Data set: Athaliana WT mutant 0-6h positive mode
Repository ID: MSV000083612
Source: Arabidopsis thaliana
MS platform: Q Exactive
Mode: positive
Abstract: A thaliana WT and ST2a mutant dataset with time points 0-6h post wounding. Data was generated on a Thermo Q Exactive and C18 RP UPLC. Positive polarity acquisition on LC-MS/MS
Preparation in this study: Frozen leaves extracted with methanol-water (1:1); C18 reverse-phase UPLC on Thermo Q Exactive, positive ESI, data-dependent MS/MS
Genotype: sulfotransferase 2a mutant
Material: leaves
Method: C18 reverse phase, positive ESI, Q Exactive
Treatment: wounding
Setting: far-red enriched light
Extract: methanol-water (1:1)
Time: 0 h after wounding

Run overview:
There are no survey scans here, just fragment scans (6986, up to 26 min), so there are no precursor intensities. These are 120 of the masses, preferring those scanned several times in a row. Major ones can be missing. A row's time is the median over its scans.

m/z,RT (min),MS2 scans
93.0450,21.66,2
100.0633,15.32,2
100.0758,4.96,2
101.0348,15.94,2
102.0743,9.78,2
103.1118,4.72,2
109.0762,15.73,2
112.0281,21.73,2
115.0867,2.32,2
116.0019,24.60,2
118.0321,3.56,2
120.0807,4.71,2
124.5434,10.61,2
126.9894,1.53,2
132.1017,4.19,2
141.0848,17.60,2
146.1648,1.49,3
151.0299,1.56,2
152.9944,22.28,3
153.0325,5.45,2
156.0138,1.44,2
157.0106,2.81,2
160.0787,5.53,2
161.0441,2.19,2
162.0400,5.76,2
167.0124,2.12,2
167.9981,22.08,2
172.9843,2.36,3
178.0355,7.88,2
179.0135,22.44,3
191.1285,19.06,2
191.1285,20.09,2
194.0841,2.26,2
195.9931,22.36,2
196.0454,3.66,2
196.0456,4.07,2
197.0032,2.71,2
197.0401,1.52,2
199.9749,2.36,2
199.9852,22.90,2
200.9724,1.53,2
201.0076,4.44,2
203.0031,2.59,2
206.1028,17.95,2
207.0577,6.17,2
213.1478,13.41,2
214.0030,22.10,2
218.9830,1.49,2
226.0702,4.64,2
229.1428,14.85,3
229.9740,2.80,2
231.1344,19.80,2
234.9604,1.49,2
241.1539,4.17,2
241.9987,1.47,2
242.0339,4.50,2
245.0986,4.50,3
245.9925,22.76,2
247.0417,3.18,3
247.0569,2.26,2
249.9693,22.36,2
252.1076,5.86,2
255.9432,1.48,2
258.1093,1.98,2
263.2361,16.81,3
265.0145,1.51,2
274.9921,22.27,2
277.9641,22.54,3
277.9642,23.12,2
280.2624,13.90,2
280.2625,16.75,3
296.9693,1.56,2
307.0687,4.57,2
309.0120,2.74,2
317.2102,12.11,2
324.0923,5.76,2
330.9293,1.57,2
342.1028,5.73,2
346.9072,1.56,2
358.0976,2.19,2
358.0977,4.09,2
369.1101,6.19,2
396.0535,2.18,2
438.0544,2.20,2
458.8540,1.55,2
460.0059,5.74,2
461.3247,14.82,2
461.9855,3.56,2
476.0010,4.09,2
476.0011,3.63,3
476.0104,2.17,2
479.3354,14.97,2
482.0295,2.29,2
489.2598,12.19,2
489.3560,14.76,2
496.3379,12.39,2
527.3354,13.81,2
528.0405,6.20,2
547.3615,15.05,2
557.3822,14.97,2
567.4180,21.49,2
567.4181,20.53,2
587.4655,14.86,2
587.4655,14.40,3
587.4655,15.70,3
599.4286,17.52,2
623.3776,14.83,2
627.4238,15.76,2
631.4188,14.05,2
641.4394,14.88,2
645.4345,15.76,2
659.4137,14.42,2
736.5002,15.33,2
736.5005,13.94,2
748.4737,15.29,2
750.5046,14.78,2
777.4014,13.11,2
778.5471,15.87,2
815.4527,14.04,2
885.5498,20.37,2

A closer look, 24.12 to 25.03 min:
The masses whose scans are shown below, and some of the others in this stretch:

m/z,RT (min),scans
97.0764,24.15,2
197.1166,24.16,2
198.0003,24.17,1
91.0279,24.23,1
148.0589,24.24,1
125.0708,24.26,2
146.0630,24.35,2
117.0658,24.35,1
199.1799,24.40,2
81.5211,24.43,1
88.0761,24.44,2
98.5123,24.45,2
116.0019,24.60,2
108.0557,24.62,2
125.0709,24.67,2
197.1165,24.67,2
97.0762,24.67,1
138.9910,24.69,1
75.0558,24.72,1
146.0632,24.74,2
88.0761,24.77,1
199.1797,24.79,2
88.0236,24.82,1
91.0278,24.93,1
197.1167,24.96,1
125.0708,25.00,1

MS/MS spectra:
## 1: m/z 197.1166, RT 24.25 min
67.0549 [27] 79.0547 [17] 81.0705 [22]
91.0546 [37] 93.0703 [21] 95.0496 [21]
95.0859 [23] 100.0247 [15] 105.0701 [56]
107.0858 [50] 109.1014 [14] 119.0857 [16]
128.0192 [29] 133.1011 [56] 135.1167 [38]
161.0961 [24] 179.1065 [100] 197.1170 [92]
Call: C11H16O3, [M+H]+: Loliolide or an isomer (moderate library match). CC1(C)CC(O)CC2(C)OC(=O)C=C12.
Assigned peaks:
- 197.1170: C11H17O3+ precursor
- 179.1065: C11H15O2+ loss of H2O
- 161.0961: C11H13O+ loss of 2 H2O
- 135.1167: C10H15+ loss of CH2O3
- 133.1011: C10H13+ loss of CH2O2 + H2O
- 119.0857: C9H11+ loss of C2H6O3
- 109.1014: C8H13+ loss of C3H4O3
- 107.0858: C8H11+ loss of C3H6O3
- 105.0701: C8H9+ loss of C3H8O3
- 95.0859: C7H11+ loss of C4H6O3
- 95.0496: C6H7O+ loss of C5H10O2
- 93.0703: C7H9+ loss of C4H8O3
- 91.0546: C7H7+ loss of C4H10O3
- 81.0705: C6H9+ loss of C5H8O3
- 79.0547: C6H7+ loss of C5H10O3

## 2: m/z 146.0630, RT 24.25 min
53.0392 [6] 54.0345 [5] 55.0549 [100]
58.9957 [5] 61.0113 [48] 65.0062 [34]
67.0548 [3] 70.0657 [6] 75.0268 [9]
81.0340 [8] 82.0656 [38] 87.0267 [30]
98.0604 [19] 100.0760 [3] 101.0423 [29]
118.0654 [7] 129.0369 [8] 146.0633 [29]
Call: Ion formula C6H12NOS+; adduct and structure open. Estimated probability 1.00.
Assigned peaks:
- 146.0633: C6H12NOS+ precursor
- 129.0369: C6H9OS+ loss of NH3
- 101.0423: C5H9S+ loss of CH3NO
- 98.0604: C5H8NO+ loss of CH4S
- 87.0267: C4H7S+ loss of C2H5NO
- 82.0656: C5H8N+ loss of CH4OS
- 81.0340: C5H5O+
- 75.0268: C3H7S+ loss of C3H5NO
- 70.0657: C4H8N+ loss of C2H4OS
- 65.0062: CH5OS+ loss of C5H7N
- 61.0113: C2H5S+ loss of C4H7NO
- 58.9957: C2H3S+ loss of C4H9NO
- 55.0549: C4H7+ loss of C2H5NOS
- 54.0345: C3H4N+ loss of C3H8OS
- 53.0392: C4H5+ loss of C2H7NOS

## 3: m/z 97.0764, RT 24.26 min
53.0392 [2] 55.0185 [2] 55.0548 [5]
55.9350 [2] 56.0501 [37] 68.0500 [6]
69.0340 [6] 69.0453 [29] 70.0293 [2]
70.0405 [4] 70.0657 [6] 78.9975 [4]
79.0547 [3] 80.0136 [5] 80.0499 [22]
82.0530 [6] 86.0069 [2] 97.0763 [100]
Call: Ion formula C5H9N2+; adduct and structure open. Estimated probability 1.00.
Assigned peaks:
- 97.0763: C5H9N2+ precursor
- 80.0499: C5H6N+ loss of NH3
- 70.0657: C4H8N+ loss of HCN
- 69.0453: C3H5N2+ loss of C2H4
- 68.0500: C4H6N+ loss of CH3N
- 56.0501: C3H6N+ loss of C2H3N
- 55.0548: C4H7+ loss of CH2N2
- 53.0392: C4H5+ loss of CH4N2

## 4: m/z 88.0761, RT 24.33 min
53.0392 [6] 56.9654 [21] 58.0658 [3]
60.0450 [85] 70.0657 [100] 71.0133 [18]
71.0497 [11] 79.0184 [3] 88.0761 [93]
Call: C4H10NO+; most likely C4H9NO as [M+H]+. No structure assigned. Estimated probability 0.91.
Chance of each structure for C4H9NO [M+H]+:
- N-ethylacetamide, CCNC(C)=O: 0.26
- 3-methylazetidin-2-ol, CC1CNC1O: 0.06
- 1-methylazetidin-2-ol, CN1CCC1O: 0.06
- 2-methylazetidin-2-ol, CC1(O)CCN1: 0.04
- not listed: 0.58
Assigned peaks:
- 88.0761: C4H10NO+ precursor
- 71.0497: C4H7O+ loss of NH3
- 70.0657: C4H8N+ loss of H2O
- 60.0450: C2H6NO+ loss of C2H4
- 53.0392: C4H5+ loss of H2O + NH3

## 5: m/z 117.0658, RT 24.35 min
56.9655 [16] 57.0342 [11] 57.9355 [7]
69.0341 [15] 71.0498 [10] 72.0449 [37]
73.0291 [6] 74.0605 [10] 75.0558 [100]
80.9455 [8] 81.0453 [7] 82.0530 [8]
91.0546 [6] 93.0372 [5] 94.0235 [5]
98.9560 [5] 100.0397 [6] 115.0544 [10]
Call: C4H9N2O2+; most likely C4H8N2O2 as [M+H]+. No structure assigned. Estimated probability 0.96.
Chance of each structure for C4H8N2O2 [M+H]+:
- CC(=O)NNC(C)=O: 0.22
- N-Acetylglycinamide, CC(=O)NCC(N)=O: 0.11
- N-(formamidomethyl)acetamide, CC(=O)NCNC=O: 0.05
- not listed: 0.62
Assigned peaks:
- 100.0397: C4H6NO2+ loss of NH3
- 81.0453: C4H5N2+ loss of 2 H2O
- 75.0558: C2H7N2O+ loss of C2H2O
- 74.0605: C3H8NO+ loss of HNCO
- 73.0291: C3H5O2+ loss of CH4N2
- 72.0449: C3H6NO+ loss of CH3NO
- 57.0342: C3H5O+ loss of CH4N2O

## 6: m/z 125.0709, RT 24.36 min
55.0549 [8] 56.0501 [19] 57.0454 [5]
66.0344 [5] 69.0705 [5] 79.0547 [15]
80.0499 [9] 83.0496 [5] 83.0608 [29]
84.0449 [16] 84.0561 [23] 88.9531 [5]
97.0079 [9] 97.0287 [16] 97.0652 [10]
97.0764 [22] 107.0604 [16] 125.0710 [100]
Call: Ion formula C6H9N2O+; adduct and structure open. Estimated probability 0.95.
Assigned peaks:
- 125.0710: C6H9N2O+ precursor
- 107.0604: C6H7N2+ loss of H2O
- 97.0764: C5H9N2+ loss of CO
- 84.0449: C4H6NO+ loss of C2H3N
- 83.0608: C4H7N2+ loss of C2H2O
- 83.0496: C5H7O+ loss of CH2N2
- 80.0499: C5H6N+ loss of CH3NO
- 69.0705: C5H9+ loss of CN2O
- 66.0344: C4H4N+ loss of C2H5NO
- 57.0454: C2H5N2+ loss of C4H4O
- 56.0501: C3H6N+ loss of C3H3NO
- 55.0549: C4H7+ loss of C2H2N2O

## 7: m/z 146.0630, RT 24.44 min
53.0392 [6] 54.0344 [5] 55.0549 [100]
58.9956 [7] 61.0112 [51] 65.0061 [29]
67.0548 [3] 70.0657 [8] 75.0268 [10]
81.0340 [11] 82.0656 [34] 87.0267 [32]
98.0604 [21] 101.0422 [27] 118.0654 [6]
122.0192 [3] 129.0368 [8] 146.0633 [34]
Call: Ion formula C6H12NOS+; adduct and structure open. Estimated probability 1.00.
Assigned peaks:
- 146.0633: C6H12NOS+ precursor
- 129.0368: C6H9OS+ loss of NH3
- 101.0422: C5H9S+ loss of CH3NO
- 98.0604: C5H8NO+ loss of CH4S
- 87.0267: C4H7S+ loss of C2H5NO
- 82.0656: C5H8N+ loss of CH4OS
- 81.0340: C5H5O+
- 75.0268: C3H7S+ loss of C3H5NO
- 70.0657: C4H8N+ loss of C2H4OS
- 65.0061: CH5OS+ loss of C5H7N
- 61.0112: C2H5S+ loss of C4H7NO
- 58.9956: C2H3S+ loss of C4H9NO
- 55.0549: C4H7+ loss of C2H5NOS
- 54.0344: C3H4N+ loss of C3H8OS
- 53.0392: C4H5+ loss of C2H7NOS

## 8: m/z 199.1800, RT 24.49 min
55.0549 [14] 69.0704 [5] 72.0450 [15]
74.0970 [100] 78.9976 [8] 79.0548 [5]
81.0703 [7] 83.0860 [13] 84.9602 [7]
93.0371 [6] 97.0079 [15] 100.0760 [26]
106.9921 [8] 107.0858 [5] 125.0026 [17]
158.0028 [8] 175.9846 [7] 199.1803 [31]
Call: C11H23N2O+; most likely C11H22N2O as [M+H]+. No structure assigned. Estimated probability 0.93.
Chance of each structure for C11H22N2O [M+H]+:
- 3-cyclohexyl-1,1-diethylurea, CCN(CC)C(=O)NC1CCCCC1: 0.38
- 1-butyl-3-cyclohexylurea, CCCCNC(=O)NC1CCCCC1: 0.05
- not listed: 0.57
Assigned peaks:
- 199.1803: C11H23N2O+ precursor
- 107.0858: C8H11+
- 100.0760: C5H10NO+ loss of C6H13N
- 83.0860: C6H11+ loss of C5H12N2O
- 81.0703: C6H9+ loss of C5H14N2O
- 79.0548: C6H7+
- 74.0970: C4H12N+ loss of C7H11NO
- 72.0450: C3H6NO+ loss of C8H17N
- 69.0704: C5H9+ loss of C6H14N2O
- 55.0549: C4H7+ loss of C7H16N2O

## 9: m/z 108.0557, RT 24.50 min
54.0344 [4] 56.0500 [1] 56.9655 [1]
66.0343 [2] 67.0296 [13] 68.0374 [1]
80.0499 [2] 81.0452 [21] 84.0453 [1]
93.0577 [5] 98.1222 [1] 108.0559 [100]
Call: Ion formula C5H6N3+; adduct and structure open. Estimated probability 0.98.
Assigned peaks:
- 108.0559: C5H6N3+ precursor
- 81.0452: C4H5N2+ loss of HCN
- 67.0296: C3H3N2+ loss of C2H3N
- 66.0343: C4H4N+ loss of CH2N2
- 54.0344: C3H4N+ loss of C2H2N2

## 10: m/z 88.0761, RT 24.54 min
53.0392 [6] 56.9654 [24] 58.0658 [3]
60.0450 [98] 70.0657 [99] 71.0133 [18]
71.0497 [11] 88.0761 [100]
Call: C4H10NO+; most likely C4H9NO as [M+H]+. No structure assigned. Estimated probability 0.91.
Chance of each structure for C4H9NO [M+H]+:
- N-ethylacetamide, CCNC(C)=O: 0.26
- 3-methylazetidin-2-ol, CC1CNC1O: 0.06
- 1-methylazetidin-2-ol, CN1CCC1O: 0.06
- 2-methylazetidin-2-ol, CC1(O)CCN1: 0.04
- not listed: 0.58
Assigned peaks:
- 88.0761: C4H10NO+ precursor
- 71.0497: C4H7O+ loss of NH3
- 70.0657: C4H8N+ loss of H2O
- 60.0450: C2H6NO+ loss of C2H4
- 53.0392: C4H5+ loss of H2O + NH3

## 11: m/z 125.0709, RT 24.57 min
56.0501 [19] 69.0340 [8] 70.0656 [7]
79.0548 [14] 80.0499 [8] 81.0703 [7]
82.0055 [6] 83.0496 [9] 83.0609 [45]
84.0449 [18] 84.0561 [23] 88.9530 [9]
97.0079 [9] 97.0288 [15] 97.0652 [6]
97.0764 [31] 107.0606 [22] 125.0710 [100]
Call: Ion formula C6H9N2O+; adduct and structure open. Estimated probability 0.94.
Assigned peaks:
- 125.0710: C6H9N2O+ precursor
- 107.0606: C6H7N2+ loss of H2O
- 97.0764: C5H9N2+ loss of CO
- 84.0449: C4H6NO+ loss of C2H3N
- 83.0609: C4H7N2+ loss of C2H2O
- 83.0496: C5H7O+ loss of CH2N2
- 80.0499: C5H6N+ loss of CH3NO
- 70.0656: C4H8N+ loss of C2HNO
- 69.0340: C4H5O+ loss of C2H4N2
- 56.0501: C3H6N+ loss of C3H3NO

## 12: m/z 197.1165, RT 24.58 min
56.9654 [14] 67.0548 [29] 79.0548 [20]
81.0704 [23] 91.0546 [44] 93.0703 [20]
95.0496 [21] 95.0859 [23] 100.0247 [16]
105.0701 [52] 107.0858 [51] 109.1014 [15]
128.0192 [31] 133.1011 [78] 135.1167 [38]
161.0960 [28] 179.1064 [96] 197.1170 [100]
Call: Tentative: Loliolide (C11H16O3, [M+H]+), CC1(C)CC(O)CC2(C)OC(=O)C=C12, or a close isomer.
Assigned peaks:
- 197.1170: C11H17O3+ precursor
- 179.1064: C11H15O2+ loss of H2O
- 161.0960: C11H13O+ loss of 2 H2O
- 135.1167: C10H15+ loss of CH2O3
- 133.1011: C10H13+ loss of CH2O2 + H2O
- 109.1014: C8H13+ loss of C3H4O3
- 107.0858: C8H11+ loss of C3H6O3
- 105.0701: C8H9+ loss of C3H8O3
- 95.0859: C7H11+ loss of C4H6O3
- 95.0496: C6H7O+ loss of C5H10O2
- 93.0703: C7H9+ loss of C4H8O3
- 91.0546: C7H7+ loss of C4H10O3
- 81.0704: C6H9+ loss of C5H8O3
- 79.0548: C6H7+ loss of C5H10O3

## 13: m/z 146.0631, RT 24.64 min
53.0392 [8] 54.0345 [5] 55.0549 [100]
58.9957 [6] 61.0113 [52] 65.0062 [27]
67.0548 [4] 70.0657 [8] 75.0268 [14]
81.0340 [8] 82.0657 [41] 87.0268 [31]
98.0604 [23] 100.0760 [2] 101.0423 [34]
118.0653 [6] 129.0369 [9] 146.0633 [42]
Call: Ion formula C6H12NOS+; adduct and structure open. Estimated probability 1.00.
Assigned peaks:
- 146.0633: C6H12NOS+ precursor
- 129.0369: C6H9OS+ loss of NH3
- 101.0423: C5H9S+ loss of CH3NO
- 98.0604: C5H8NO+ loss of CH4S
- 87.0268: C4H7S+ loss of C2H5NO
- 82.0657: C5H8N+ loss of CH4OS
- 81.0340: C5H5O+
- 75.0268: C3H7S+ loss of C3H5NO
- 70.0657: C4H8N+ loss of C2H4OS
- 65.0062: CH5OS+ loss of C5H7N
- 61.0113: C2H5S+ loss of C4H7NO
- 58.9957: C2H3S+ loss of C4H9NO
- 55.0549: C4H7+ loss of C2H5NOS
- 54.0345: C3H4N+ loss of C3H8OS
- 53.0392: C4H5+ loss of C2H7NOS

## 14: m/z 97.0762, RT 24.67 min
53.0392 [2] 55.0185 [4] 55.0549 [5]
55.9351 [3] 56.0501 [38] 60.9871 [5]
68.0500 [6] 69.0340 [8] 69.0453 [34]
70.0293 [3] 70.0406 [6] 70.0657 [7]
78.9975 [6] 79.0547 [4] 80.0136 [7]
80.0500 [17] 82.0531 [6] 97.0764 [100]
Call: Ion formula C5H9N2+; adduct and structure open. Estimated probability 1.00.
Assigned peaks:
- 97.0764: C5H9N2+ precursor
- 80.0500: C5H6N+ loss of NH3
- 70.0657: C4H8N+ loss of HCN
- 69.0453: C3H5N2+ loss of C2H4
- 68.0500: C4H6N+ loss of CH3N
- 56.0501: C3H6N+ loss of C2H3N
- 55.0549: C4H7+ loss of CH2N2
- 53.0392: C4H5+ loss of CH4N2

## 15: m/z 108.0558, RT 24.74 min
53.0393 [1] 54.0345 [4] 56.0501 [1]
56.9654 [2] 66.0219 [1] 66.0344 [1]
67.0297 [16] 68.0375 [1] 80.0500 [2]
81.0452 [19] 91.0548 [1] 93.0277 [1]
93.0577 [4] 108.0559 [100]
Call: Ion formula C5H6N3+; adduct and structure open. Estimated probability 0.98.
Assigned peaks:
- 108.0559: C5H6N3+ precursor
- 81.0452: C4H5N2+ loss of HCN
- 67.0297: C3H3N2+ loss of C2H3N
- 66.0344: C4H4N+ loss of CH2N2
- 54.0345: C3H4N+ loss of C2H2N2

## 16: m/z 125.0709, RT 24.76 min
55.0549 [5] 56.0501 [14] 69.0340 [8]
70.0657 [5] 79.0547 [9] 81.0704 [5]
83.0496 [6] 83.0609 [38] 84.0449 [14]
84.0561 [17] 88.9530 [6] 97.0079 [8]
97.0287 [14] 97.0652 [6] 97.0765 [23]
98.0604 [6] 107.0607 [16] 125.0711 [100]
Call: Ion formula C6H9N2O+; adduct and structure open. Estimated probability 0.95.
Assigned peaks:
- 125.0711: C6H9N2O+ precursor
- 107.0607: C6H7N2+ loss of H2O
- 98.0604: C5H8NO+ loss of HCN
- 97.0765: C5H9N2+ loss of CO
- 84.0449: C4H6NO+ loss of C2H3N
- 83.0609: C4H7N2+ loss of C2H2O
- 83.0496: C5H7O+ loss of CH2N2
- 70.0657: C4H8N+ loss of C2HNO
- 69.0340: C4H5O+ loss of C2H4N2
- 56.0501: C3H6N+ loss of C3H3NO
- 55.0549: C4H7+ loss of C2H2N2O

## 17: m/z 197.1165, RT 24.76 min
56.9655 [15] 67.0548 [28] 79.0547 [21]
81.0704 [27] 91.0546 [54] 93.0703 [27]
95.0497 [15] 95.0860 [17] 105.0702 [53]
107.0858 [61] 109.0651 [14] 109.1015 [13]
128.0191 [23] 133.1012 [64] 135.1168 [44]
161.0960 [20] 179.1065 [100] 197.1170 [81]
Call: [M+H]+ of C11H16O3. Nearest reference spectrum Loliolide, CC1(C)CC(O)CC2(C)OC(=O)C=C12; the fit is partial, so an isomer is as likely.
Assigned peaks:
- 197.1170: C11H17O3+ precursor
- 179.1065: C11H15O2+ loss of H2O
- 161.0960: C11H13O+ loss of 2 H2O
- 135.1168: C10H15+ loss of CH2O3
- 133.1012: C10H13+ loss of CH2O2 + H2O
- 109.1015: C8H13+ loss of C3H4O3
- 109.0651: C7H9O+ loss of C4H8O2
- 107.0858: C8H11+ loss of C3H6O3
- 105.0702: C8H9+ loss of C3H8O3
- 95.0860: C7H11+ loss of C4H6O3
- 95.0497: C6H7O+ loss of C5H10O2
- 93.0703: C7H9+ loss of C4H8O3
- 91.0546: C7H7+ loss of C4H10O3
- 81.0704: C6H9+ loss of C5H8O3
- 79.0547: C6H7+ loss of C5H10O3

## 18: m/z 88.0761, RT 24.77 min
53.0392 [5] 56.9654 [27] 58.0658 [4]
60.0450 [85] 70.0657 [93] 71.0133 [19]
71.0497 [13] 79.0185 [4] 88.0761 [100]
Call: C4H10NO+; most likely C4H9NO as [M+H]+. No structure assigned. Estimated probability 0.91.
Chance of each structure for C4H9NO [M+H]+:
- N-ethylacetamide, CCNC(C)=O: 0.26
- 3-methylazetidin-2-ol, CC1CNC1O: 0.06
- 1-methylazetidin-2-ol, CN1CCC1O: 0.06
- 2-methylazetidin-2-ol, CC1(O)CCN1: 0.04
- not listed: 0.58
Assigned peaks:
- 88.0761: C4H10NO+ precursor
- 71.0497: C4H7O+ loss of NH3
- 70.0657: C4H8N+ loss of H2O
- 60.0450: C2H6NO+ loss of C2H4
- 58.0658: C3H8N+ loss of CH2O
- 53.0392: C4H5+ loss of H2O + NH3

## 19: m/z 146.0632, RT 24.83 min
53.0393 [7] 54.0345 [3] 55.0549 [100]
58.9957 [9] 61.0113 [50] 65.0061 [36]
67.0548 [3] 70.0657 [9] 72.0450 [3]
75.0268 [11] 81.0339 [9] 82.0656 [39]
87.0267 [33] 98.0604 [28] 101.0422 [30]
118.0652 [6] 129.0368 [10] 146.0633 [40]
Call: Ion formula C6H12NOS+; adduct and structure open. Estimated probability 1.00. Likely class: Sulfoxides.
Assigned peaks:
- 146.0633: C6H12NOS+ precursor
- 129.0368: C6H9OS+ loss of NH3
- 101.0422: C5H9S+ loss of CH3NO
- 98.0604: C5H8NO+ loss of CH4S
- 87.0267: C4H7S+ loss of C2H5NO
- 82.0656: C5H8N+ loss of CH4OS
- 81.0339: C5H5O+
- 75.0268: C3H7S+ loss of C3H5NO
- 70.0657: C4H8N+ loss of C2H4OS
- 65.0061: CH5OS+ loss of C5H7N
- 61.0113: C2H5S+ loss of C4H7NO
- 58.9957: C2H3S+ loss of C4H9NO
- 55.0549: C4H7+ loss of C2H5NOS
- 53.0393: C4H5+ loss of C2H7NOS

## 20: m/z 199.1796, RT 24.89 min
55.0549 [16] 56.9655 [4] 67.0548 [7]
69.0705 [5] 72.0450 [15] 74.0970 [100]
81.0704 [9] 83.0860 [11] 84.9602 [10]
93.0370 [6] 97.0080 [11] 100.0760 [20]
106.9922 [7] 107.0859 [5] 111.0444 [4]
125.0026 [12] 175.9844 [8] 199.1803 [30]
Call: C11H23N2O+; most likely C11H22N2O as [M+H]+. No structure assigned. Estimated probability 0.98.
Chance of each structure for C11H22N2O [M+H]+:
- 3-cyclohexyl-1,1-diethylurea, CCN(CC)C(=O)NC1CCCCC1: 0.22
- 3-(cyclopentylmethyl)-1,1-diethylurea, CCN(CC)C(=O)NCC1CCCC1: 0.04
- not listed: 0.74
Assigned peaks:
- 199.1803: C11H23N2O+ precursor
- 107.0859: C8H11+
- 100.0760: C5H10NO+ loss of C6H13N
- 83.0860: C6H11+ loss of C5H12N2O
- 81.0704: C6H9+ loss of C5H14N2O
- 74.0970: C4H12N+ loss of C7H11NO
- 72.0450: C3H6NO+ loss of C8H17N
- 69.0705: C5H9+ loss of C6H14N2O
- 67.0548: C5H7+ loss of C6H16N2O
- 55.0549: C4H7+ loss of C7H16N2O

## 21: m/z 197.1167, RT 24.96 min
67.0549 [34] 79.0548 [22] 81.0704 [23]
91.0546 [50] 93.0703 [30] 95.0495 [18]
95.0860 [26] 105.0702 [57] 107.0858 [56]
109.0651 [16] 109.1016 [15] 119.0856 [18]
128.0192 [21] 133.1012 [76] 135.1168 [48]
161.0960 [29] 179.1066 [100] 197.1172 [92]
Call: Tentative: Loliolide (C11H16O3, [M+H]+), CC1(C)CC(O)CC2(C)OC(=O)C=C12, or a close isomer.
Assigned peaks:
- 197.1172: C11H17O3+ precursor
- 179.1066: C11H15O2+ loss of H2O
- 161.0960: C11H13O+ loss of 2 H2O
- 135.1168: C10H15+ loss of CH2O3
- 133.1012: C10H13+ loss of CH2O2 + H2O
- 119.0856: C9H11+ loss of C2H6O3
- 109.1016: C8H13+ loss of C3H4O3
- 109.0651: C7H9O+ loss of C4H8O2
- 107.0858: C8H11+ loss of C3H6O3
- 105.0702: C8H9+ loss of C3H8O3
- 95.0860: C7H11+ loss of C4H6O3
- 95.0495: C6H7O+ loss of C5H10O2
- 93.0703: C7H9+ loss of C4H8O3
- 91.0546: C7H7+ loss of C4H10O3
- 81.0704: C6H9+ loss of C5H8O3
- 79.0548: C6H7+ loss of C5H10O3

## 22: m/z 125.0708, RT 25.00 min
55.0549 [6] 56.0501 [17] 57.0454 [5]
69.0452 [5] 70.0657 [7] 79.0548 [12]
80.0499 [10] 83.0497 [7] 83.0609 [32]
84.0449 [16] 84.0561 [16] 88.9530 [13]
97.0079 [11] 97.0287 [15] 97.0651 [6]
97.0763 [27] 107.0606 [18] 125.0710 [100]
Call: Ion formula C6H9N2O+; adduct and structure open. Estimated probability 0.94.
Assigned peaks:
- 125.0710: C6H9N2O+ precursor
- 107.0606: C6H7N2+ loss of H2O
- 97.0763: C5H9N2+ loss of CO
- 84.0449: C4H6NO+ loss of C2H3N
- 83.0609: C4H7N2+ loss of C2H2O
- 83.0497: C5H7O+ loss of CH2N2
- 80.0499: C5H6N+ loss of CH3NO
- 70.0657: C4H8N+ loss of C2HNO
- 69.0452: C3H5N2+ loss of C3H4O
- 57.0454: C2H5N2+ loss of C4H4O
- 56.0501: C3H6N+ loss of C3H3NO
- 55.0549: C4H7+ loss of C2H2N2O

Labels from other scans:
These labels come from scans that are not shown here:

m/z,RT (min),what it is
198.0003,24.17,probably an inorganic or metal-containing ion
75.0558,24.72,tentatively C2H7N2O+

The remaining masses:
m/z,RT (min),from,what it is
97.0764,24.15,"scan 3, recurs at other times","C5H9N2+ (perhaps background, or a peak's tail)"
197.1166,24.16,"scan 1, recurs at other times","tentatively Loliolide or an isomer, C11H16O3 [M+H]+ (perhaps background, or a peak's tail)"
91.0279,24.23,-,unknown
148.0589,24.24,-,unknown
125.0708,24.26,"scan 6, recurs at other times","C6H9N2O+ (perhaps background, or a peak's tail)"
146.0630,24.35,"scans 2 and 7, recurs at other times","C6H12NOS+ (perhaps background, or a peak's tail)"
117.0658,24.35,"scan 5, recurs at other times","probably C4H8N2O2 [M+H]+ (perhaps background, or a peak's tail)"
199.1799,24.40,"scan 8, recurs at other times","probably C11H22N2O [M+H]+ (perhaps background, or a peak's tail)"
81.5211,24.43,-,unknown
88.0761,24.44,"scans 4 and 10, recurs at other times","probably C4H9NO [M+H]+ (perhaps background, or a peak's tail)"
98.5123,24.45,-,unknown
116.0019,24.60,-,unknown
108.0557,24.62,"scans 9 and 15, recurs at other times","C5H6N3+ (perhaps background, or a peak's tail)"
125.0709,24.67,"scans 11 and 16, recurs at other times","C6H9N2O+ (perhaps background, or a peak's tail)"
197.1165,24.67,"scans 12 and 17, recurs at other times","tentatively Loliolide or an isomer, C11H16O3 [M+H]+ (perhaps background, or a peak's tail)"
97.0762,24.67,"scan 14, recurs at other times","C5H9N2+ (perhaps background, or a peak's tail)"
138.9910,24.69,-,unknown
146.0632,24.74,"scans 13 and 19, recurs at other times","C6H12NOS+ (perhaps background, or a peak's tail)"
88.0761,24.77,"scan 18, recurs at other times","probably C4H9NO [M+H]+ (perhaps background, or a peak's tail)"
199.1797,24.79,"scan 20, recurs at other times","probably C11H22N2O [M+H]+ (perhaps background, or a peak's tail)"
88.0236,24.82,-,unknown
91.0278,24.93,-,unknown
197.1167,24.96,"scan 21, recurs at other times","tentatively Loliolide or an isomer, C11H16O3 [M+H]+ (perhaps background, or a peak's tail)"
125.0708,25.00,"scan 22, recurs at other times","C6H9N2O+ (perhaps background, or a peak's tail)"